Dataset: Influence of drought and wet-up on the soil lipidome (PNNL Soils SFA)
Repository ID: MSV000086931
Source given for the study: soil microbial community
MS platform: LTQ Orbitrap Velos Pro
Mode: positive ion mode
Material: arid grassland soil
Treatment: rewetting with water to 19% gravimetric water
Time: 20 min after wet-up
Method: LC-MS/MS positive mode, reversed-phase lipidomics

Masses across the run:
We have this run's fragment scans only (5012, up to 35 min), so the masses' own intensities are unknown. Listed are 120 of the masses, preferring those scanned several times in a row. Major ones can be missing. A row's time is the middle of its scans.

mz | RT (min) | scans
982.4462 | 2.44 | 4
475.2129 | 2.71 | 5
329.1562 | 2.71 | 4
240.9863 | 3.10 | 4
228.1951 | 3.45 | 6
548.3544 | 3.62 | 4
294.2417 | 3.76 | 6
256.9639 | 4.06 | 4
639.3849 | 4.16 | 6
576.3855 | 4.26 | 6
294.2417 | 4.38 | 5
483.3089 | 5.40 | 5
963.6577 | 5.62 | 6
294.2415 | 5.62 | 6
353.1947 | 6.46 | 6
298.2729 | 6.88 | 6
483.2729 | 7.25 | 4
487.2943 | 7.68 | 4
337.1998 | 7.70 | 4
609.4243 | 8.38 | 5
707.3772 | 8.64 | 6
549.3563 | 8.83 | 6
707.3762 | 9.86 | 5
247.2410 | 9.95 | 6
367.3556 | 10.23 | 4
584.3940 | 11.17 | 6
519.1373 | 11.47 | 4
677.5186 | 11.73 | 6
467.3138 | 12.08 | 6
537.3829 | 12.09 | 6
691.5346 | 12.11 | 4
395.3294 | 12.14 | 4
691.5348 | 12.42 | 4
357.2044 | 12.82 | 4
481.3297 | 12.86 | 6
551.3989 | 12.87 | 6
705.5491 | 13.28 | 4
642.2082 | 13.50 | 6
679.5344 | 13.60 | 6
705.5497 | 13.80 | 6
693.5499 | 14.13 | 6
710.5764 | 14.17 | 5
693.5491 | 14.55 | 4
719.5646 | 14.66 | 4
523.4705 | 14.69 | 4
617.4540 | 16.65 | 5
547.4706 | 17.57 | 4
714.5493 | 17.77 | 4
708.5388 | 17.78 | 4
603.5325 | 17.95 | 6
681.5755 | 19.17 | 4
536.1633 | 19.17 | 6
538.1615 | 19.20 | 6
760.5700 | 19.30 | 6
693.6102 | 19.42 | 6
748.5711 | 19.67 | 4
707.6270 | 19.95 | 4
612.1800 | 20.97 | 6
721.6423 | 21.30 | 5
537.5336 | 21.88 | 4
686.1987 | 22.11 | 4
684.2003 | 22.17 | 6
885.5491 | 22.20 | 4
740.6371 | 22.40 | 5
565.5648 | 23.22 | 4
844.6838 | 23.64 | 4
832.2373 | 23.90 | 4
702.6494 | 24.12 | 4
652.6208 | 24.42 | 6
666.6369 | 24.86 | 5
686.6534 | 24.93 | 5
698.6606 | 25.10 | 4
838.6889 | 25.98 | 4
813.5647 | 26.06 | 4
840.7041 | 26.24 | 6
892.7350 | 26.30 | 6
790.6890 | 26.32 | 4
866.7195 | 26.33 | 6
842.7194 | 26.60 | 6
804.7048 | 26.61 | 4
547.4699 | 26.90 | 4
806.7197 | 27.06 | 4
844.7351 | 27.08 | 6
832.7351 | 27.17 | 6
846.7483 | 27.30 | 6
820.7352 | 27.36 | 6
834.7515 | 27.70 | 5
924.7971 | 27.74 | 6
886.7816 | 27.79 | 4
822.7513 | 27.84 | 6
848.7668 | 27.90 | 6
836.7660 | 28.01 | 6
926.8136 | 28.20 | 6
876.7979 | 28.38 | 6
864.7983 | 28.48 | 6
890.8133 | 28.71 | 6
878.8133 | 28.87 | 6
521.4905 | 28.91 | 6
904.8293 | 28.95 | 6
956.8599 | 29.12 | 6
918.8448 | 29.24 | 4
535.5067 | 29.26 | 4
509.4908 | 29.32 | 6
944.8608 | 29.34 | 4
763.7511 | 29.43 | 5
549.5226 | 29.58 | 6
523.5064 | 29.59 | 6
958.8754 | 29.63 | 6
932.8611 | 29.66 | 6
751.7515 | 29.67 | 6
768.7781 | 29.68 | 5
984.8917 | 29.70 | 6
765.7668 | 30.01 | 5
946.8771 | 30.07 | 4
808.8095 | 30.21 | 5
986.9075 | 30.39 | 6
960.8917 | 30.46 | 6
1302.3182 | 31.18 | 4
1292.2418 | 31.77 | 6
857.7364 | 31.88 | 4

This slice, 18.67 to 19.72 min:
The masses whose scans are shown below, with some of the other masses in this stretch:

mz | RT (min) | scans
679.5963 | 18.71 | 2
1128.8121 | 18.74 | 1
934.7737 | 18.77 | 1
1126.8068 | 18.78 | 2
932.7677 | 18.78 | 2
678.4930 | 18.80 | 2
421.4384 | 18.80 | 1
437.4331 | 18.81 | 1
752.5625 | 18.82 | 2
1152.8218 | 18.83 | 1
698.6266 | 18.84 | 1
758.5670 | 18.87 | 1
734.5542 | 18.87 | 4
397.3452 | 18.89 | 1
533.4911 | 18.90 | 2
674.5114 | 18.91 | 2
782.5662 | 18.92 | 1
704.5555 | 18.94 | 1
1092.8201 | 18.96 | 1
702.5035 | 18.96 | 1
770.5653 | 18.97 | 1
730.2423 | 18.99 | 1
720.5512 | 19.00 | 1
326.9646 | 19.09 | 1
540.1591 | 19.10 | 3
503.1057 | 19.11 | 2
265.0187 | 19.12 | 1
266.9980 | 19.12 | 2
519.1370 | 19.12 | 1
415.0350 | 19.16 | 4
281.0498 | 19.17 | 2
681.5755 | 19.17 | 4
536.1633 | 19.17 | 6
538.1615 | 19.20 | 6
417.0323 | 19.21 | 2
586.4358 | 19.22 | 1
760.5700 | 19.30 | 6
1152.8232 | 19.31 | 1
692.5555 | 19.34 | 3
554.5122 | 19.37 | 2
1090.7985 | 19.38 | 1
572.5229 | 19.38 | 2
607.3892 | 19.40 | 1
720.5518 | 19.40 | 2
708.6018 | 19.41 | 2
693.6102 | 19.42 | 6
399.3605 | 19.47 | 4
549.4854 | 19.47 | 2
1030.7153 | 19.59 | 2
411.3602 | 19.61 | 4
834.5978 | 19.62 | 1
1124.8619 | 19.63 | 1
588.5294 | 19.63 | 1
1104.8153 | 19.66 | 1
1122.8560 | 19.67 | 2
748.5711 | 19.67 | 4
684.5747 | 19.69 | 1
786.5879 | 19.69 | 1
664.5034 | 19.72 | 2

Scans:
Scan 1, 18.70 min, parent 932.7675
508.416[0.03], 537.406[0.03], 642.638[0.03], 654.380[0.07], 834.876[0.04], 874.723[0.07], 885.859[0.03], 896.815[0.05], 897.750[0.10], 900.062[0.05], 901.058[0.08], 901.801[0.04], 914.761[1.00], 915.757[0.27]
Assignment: Tentative composition C60H102NO6+.

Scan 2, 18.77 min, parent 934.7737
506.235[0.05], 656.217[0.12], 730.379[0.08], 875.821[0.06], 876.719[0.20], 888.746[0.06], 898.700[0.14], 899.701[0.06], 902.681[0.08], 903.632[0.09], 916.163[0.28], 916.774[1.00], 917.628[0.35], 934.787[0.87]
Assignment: Tentative composition C60H102NO6+. The selected precursor is its M+2 isotope peak.

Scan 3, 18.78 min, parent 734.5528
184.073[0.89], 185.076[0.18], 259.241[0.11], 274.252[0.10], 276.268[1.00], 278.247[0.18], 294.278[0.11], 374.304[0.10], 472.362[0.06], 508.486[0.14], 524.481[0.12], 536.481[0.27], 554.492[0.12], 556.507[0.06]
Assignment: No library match. No formula scored well. Losses from the precursor: C6H12O6 to 554.492.

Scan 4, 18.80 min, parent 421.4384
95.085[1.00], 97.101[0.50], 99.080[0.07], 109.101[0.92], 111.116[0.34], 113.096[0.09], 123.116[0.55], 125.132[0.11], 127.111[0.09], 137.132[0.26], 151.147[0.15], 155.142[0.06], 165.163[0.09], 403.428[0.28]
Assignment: Ion C29H57O+, likely [M+H]+ of C29H56O; structure open. Confidence 0.80.
Ranked candidates for C29H56O [M+H]+: nonacos-10-en-2-one, CCCCCCCCCCCCCCCCCCC=CCCCCCCCC(C)=O: 0.18; something else: 0.82
Peak assignments: 95.085 C7H11+; 97.101 C7H13+; 99.080 C6H11O+; 109.101 C8H13+; 111.116 C8H15+; 113.096 C7H13O+; 123.116 C9H15+; 125.132 C9H17+; 127.111 C8H15O+; 137.132 C10H17+; 151.147 C11H19+; 155.142 C10H19O+; 165.163 C12H21+; 403.428 C29H55+ loss of H2O

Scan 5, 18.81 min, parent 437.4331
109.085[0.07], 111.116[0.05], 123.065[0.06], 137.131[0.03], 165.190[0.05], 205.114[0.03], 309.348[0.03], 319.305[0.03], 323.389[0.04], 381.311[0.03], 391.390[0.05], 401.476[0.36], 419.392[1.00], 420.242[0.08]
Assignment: Tentative composition C29H57O2+. This scan alone may not settle the call.

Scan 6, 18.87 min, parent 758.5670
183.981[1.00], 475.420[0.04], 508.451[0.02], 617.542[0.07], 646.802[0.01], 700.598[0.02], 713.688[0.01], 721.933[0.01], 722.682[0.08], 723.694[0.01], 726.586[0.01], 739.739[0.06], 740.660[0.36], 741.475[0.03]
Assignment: Ion formula C42H81NO8P+; adduct and structure open. This scan alone may not settle the call. Some main peaks are unassigned, so the spectrum may be mixed.

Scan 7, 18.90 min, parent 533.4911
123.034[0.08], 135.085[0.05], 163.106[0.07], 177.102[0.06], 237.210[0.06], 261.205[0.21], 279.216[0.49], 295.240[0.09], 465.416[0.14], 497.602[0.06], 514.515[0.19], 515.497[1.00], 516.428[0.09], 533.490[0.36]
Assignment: Tentative composition C35H65O3+. This scan alone may not settle the call. Some main peaks are unassigned, so the spectrum may be mixed.

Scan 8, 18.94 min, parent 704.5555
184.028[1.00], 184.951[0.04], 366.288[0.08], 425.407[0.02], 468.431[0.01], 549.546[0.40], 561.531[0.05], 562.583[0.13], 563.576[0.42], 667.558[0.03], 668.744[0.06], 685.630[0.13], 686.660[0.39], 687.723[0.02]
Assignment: Ion C39H79NO7P+, likely [M+H]+ of C39H78NO7P; structure open. This scan alone may not settle the call. Confidence 0.86.
Peak assignments: 184.028 C8H9O3P+•; 563.576 C38H75O2+

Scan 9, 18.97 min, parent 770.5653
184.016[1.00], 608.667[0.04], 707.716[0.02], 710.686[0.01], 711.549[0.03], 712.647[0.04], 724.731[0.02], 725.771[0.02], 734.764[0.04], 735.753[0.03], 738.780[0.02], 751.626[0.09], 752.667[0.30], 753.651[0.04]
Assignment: Tentative composition C43H81NO8P+. This scan alone may not settle the call.

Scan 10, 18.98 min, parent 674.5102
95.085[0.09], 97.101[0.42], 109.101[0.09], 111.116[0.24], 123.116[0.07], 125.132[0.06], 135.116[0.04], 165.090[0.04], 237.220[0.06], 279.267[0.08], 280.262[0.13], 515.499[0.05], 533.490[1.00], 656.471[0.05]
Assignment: Ion C37H73NO7P+, likely [M+H]+ of C37H72NO7P; structure open. Confidence 0.80.
Peak assignments: 95.085 C7H11+; 97.101 C7H13+; 109.101 C8H13+; 111.116 C8H15+; 123.116 C9H15+; 125.132 C9H17+; 135.116 C10H15+; 165.090 C10H13O2+; 237.220 C16H29O+; 279.267 C19H35O+; 280.262 C18H34NO+; 515.499 C32H67O4+; 533.490 C35H65O3+

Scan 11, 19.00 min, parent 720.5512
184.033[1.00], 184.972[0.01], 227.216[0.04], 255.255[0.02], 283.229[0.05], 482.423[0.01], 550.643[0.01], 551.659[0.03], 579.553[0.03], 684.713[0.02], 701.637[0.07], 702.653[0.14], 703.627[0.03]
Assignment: Tentative composition C39H79NO8P+. This scan alone may not settle the call.

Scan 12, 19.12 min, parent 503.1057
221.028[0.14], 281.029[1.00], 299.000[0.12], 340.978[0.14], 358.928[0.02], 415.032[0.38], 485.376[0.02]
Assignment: Likely siloxane background ion. This scan alone may not settle the call. Confidence 0.93.

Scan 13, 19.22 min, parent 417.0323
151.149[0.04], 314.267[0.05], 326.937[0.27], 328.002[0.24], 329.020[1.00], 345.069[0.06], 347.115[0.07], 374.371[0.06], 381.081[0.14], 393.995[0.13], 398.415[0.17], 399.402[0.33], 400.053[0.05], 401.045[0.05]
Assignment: Likely inorganic or metal-containing ion. This scan alone may not settle the call. Confidence 0.78.

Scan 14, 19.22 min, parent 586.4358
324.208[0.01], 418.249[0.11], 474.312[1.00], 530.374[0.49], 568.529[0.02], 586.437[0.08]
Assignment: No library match. Ranked ion formulas (unconfirmed): C36H61NO3P+, score 0.13. Losses from the precursor: C4H8 to 530.374.

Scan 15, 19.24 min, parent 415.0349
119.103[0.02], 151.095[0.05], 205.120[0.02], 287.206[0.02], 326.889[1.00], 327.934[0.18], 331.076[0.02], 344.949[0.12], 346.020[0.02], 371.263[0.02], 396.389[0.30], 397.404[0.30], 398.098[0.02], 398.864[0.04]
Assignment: Likely inorganic or metal-containing ion. This scan alone may not settle the call. Confidence 0.78.

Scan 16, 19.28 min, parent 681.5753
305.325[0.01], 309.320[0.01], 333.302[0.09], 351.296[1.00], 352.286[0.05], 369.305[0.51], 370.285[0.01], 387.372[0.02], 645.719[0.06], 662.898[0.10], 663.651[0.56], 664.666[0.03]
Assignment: Ion C40H77N2O6+, likely [M+H]+ of C40H76N2O6; structure open. Some main peaks are unassigned, so the spectrum may be mixed.

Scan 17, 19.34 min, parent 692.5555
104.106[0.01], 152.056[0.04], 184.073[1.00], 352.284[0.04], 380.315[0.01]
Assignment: ether phosphatidylcholine; PC O-30:0; C38H78NO7P; [M+H]+.
Peak assignments: 184.073 C5H15NO4P+

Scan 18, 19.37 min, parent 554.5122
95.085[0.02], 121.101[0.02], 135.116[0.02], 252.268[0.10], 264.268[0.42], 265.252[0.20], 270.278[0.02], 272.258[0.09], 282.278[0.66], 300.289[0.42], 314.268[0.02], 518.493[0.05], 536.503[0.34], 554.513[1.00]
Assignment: Ion C34H68NO4+, likely [M+H]+ of C34H67NO4; structure open. Confidence 0.87.
Peak assignments: 252.268 C17H34N+; 264.268 C18H34N+; 265.252 C18H33O+; 272.258 C16H34NO2+; 282.278 C18H36NO+; 300.289 C18H38NO2+; 518.493 C34H64NO2+ loss of 2 H2O; 536.503 C34H66NO3+ loss of H2O; 554.513 C34H68NO4+ (precursor)

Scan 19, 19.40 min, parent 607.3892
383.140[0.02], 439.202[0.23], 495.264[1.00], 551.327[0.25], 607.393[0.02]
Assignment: Ion C38H56O4P+, likely [M+H]+ of C38H55O4P; structure open. Confidence 0.88. Class: Organic phosphoric acids and derivatives.
Ranked candidates for C38H55O4P [M+H]+: CC(C)(C)c1ccc(OP(=O)(Oc2ccc(C(C)(C)C)cc2C(C)(C)C)Oc2ccc(C(C)(C)C)cc2C(C)(C)C)cc1 (in silico): 0.16; (2-tert-butylphenyl) bis(2,4-ditert-butylphenyl) phosphate, CC(C)(C)c1ccc(OP(=O)(Oc2ccccc2C(C)(C)C)Oc2ccc(C(C)(C)C)cc2C(C)(C)C)c(C(C)(C)C)c1: 0.04; something else: 0.80
Peak assignments: 439.202 C26H32O4P+; 495.264 C30H40O4P+; 551.327 C34H48O4P+ loss of C4H8; 607.393 C38H56O4P+ (precursor)

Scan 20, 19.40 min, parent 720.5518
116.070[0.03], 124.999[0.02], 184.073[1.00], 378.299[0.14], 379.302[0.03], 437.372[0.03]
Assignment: Lipid: PC 31:0 (C39H78NO8P, [M+H]+).
Peak assignments: 184.073 C5H15NO4P+; 378.299 C23H40NO3+

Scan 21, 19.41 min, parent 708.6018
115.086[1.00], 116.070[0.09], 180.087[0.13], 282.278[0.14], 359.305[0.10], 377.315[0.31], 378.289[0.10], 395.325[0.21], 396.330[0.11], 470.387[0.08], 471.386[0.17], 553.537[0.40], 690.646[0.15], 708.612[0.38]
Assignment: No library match. No formula scored well. Fragments with one fitting formula: 116.070 C5H10NO2+, 115.086 C5H11N2O+.

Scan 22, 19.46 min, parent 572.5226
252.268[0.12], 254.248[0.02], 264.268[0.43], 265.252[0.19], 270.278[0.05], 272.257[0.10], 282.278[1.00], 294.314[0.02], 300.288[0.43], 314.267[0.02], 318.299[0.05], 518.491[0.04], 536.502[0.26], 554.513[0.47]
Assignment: Tentatively the lipid Cer 34:0;O4 (C34H69NO5, [M+H]+). Confidence 0.56.
Peak assignments: 252.268 C17H34N+; 264.268 C18H34N+; 265.252 C18H33O+; 270.278 C17H36NO+; 272.257 C16H34NO2+; 282.278 C18H36NO+; 300.288 C18H38NO2+; 318.299 C18H40NO3+; 536.502 C34H66NO3+ loss of 2 H2O; 554.513 C34H68NO4+ loss of H2O

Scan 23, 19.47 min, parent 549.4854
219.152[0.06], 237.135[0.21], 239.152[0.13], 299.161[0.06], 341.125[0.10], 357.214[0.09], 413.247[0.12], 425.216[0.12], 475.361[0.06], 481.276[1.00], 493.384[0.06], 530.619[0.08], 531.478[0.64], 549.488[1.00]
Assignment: Tentative composition C35H65O4+.

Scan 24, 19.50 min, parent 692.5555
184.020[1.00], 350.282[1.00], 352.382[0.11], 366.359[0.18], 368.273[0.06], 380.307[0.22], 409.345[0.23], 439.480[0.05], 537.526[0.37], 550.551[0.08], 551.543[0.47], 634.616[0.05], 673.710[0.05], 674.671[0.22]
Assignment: Tentative composition C38H79NO7P+. This scan alone may not settle the call.

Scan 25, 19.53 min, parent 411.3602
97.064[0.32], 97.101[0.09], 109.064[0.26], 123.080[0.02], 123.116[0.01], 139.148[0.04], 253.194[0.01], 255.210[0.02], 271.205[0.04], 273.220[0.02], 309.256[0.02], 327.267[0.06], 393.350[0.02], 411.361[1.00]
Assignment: Ion C29H47O+, likely [M+H]+ of C29H46O; structure open. Confidence 0.98. Class: Steroids and steroid derivatives.
Ranked candidates for C29H46O [M+H]+: Stigmasta-4,22-dien-3-one, CCC(C=CC(C)C1CCC2C3CCC4=CC(=O)CCC4(C)C3CCC12C)C(C)C: 0.43; C=C(C)C(C)(C)CCC(C)C1CCC2C3CCC4=CC(=O)CCC4(C)C3CCC12C: 0.04; CCC(=CCC(C)C)C(C)C1CCC2C3CCC4=CC(=O)CCC4(C)C3CCC12C: 0.03; something else: 0.50
Peak assignments: 97.064 C6H9O+; 97.101 C7H13+; 109.064 C7H9O+; 123.080 C8H11O+; 123.116 C9H15+; 139.148 C10H19+; 253.194 C19H25+; 255.210 C19H27+; 271.205 C19H27O+; 273.220 C19H29O+; 309.256 C23H33+; 327.267 C23H35O+ loss of C6H12; 393.350 C29H45+ loss of H2O; 411.361 C29H47O+ (precursor)

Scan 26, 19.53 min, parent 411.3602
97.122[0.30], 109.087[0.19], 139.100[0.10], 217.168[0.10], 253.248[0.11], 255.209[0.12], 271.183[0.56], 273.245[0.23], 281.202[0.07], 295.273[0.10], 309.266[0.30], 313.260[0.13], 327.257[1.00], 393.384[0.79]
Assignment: Ion formula C29H47O+; adduct and structure open. This scan alone may not settle the call. Some main peaks are unassigned, so the spectrum may be mixed.

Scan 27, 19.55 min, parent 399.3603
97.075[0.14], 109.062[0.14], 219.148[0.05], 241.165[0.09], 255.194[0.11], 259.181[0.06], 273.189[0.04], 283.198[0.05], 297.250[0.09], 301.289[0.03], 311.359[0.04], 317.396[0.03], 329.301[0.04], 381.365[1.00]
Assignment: Ion formula C28H47O+; adduct and structure open. This scan alone may not settle the call. Some main peaks are unassigned, so the spectrum may be mixed.

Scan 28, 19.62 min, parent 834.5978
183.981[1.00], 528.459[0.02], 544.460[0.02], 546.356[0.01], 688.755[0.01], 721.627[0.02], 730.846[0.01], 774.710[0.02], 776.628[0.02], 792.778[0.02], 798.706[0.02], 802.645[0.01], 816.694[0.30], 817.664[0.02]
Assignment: Tentative composition C48H85NO8P+.

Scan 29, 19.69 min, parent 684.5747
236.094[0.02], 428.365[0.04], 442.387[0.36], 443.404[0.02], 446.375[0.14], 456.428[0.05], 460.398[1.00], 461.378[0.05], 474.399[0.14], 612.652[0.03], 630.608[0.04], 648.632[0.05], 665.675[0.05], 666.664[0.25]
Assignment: Ion C40H78NO7+, likely [M+H]+ of C40H77NO7; structure open. Confidence 0.92. Class: Glycerolipids. This scan alone may not settle the call.
Peak assignments: 442.387 C26H52NO4+; 460.398 C26H54NO5+

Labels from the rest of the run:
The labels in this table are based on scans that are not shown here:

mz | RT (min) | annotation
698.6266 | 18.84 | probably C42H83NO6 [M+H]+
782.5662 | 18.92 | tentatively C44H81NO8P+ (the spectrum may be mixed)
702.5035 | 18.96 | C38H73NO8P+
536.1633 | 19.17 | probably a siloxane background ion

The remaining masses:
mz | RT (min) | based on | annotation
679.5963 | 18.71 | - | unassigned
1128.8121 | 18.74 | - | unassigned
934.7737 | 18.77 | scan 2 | perhaps an isotope peak of C60H102NO6+
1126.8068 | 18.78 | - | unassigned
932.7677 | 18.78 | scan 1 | tentatively C60H102NO6+
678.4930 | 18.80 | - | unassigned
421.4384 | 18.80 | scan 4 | probably C29H56O [M+H]+
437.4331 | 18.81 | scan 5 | tentatively C29H57O2+
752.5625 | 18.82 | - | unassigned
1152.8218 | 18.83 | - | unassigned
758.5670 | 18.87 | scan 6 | probably C42H81NO8P+ (the spectrum may be mixed)
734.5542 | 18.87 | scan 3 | unassigned
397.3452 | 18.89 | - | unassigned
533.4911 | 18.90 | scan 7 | tentatively C35H65O3+ (the spectrum may be mixed)
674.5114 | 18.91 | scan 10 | probably C37H72NO7P [M+H]+
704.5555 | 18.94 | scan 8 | probably C39H78NO7P [M+H]+
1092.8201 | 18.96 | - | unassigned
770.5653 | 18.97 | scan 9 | tentatively C43H81NO8P+
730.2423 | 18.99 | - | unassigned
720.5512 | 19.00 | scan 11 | tentatively C39H79NO8P+
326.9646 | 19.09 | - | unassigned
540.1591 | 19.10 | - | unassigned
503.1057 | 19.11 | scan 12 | probably a siloxane background ion
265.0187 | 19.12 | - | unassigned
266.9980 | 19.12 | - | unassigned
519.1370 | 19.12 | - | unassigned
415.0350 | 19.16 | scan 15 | probably an inorganic or metal-containing ion
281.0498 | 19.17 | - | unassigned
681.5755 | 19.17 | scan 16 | probably C40H76N2O6 [M+H]+ (the spectrum may be mixed)
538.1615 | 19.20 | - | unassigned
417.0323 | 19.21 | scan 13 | probably an inorganic or metal-containing ion
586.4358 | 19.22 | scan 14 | unassigned
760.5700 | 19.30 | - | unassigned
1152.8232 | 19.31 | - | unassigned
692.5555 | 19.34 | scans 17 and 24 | PC O-30:0, C38H78NO7P [M+H]+
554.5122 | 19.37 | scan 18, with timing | probably [M+H-H2O]+ of the molecule that gives 572.5229 (tentatively Cer 34:0;O4)
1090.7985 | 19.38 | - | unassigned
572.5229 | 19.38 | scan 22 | tentatively Cer 34:0;O4, C34H69NO5 [M+H]+
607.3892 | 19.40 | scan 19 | probably C38H55O4P [M+H]+
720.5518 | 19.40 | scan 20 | PC 31:0, C39H78NO8P [M+H]+
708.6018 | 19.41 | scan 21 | unassigned
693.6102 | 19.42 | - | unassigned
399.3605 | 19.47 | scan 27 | probably C28H47O+ (the spectrum may be mixed)
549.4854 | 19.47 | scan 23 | tentatively C35H65O4+
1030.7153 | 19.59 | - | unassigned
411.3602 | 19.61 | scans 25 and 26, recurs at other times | probably C29H46O [M+H]+ (perhaps background, or a peak's tail)
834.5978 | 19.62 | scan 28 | tentatively C48H85NO8P+
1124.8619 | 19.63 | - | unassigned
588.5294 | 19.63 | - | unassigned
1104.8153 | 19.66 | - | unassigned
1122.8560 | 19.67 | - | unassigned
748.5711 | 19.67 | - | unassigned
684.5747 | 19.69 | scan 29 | probably C40H77NO7 [M+H]+
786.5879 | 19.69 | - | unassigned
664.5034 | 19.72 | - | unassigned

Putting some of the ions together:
- At 19.38 min, 2 masses probably come from one molecule, tentatively Cer 34:0;O4 (C34H69NO5): 572.5229 [M+H]+ and 554.5122 [M+H-H2O]+.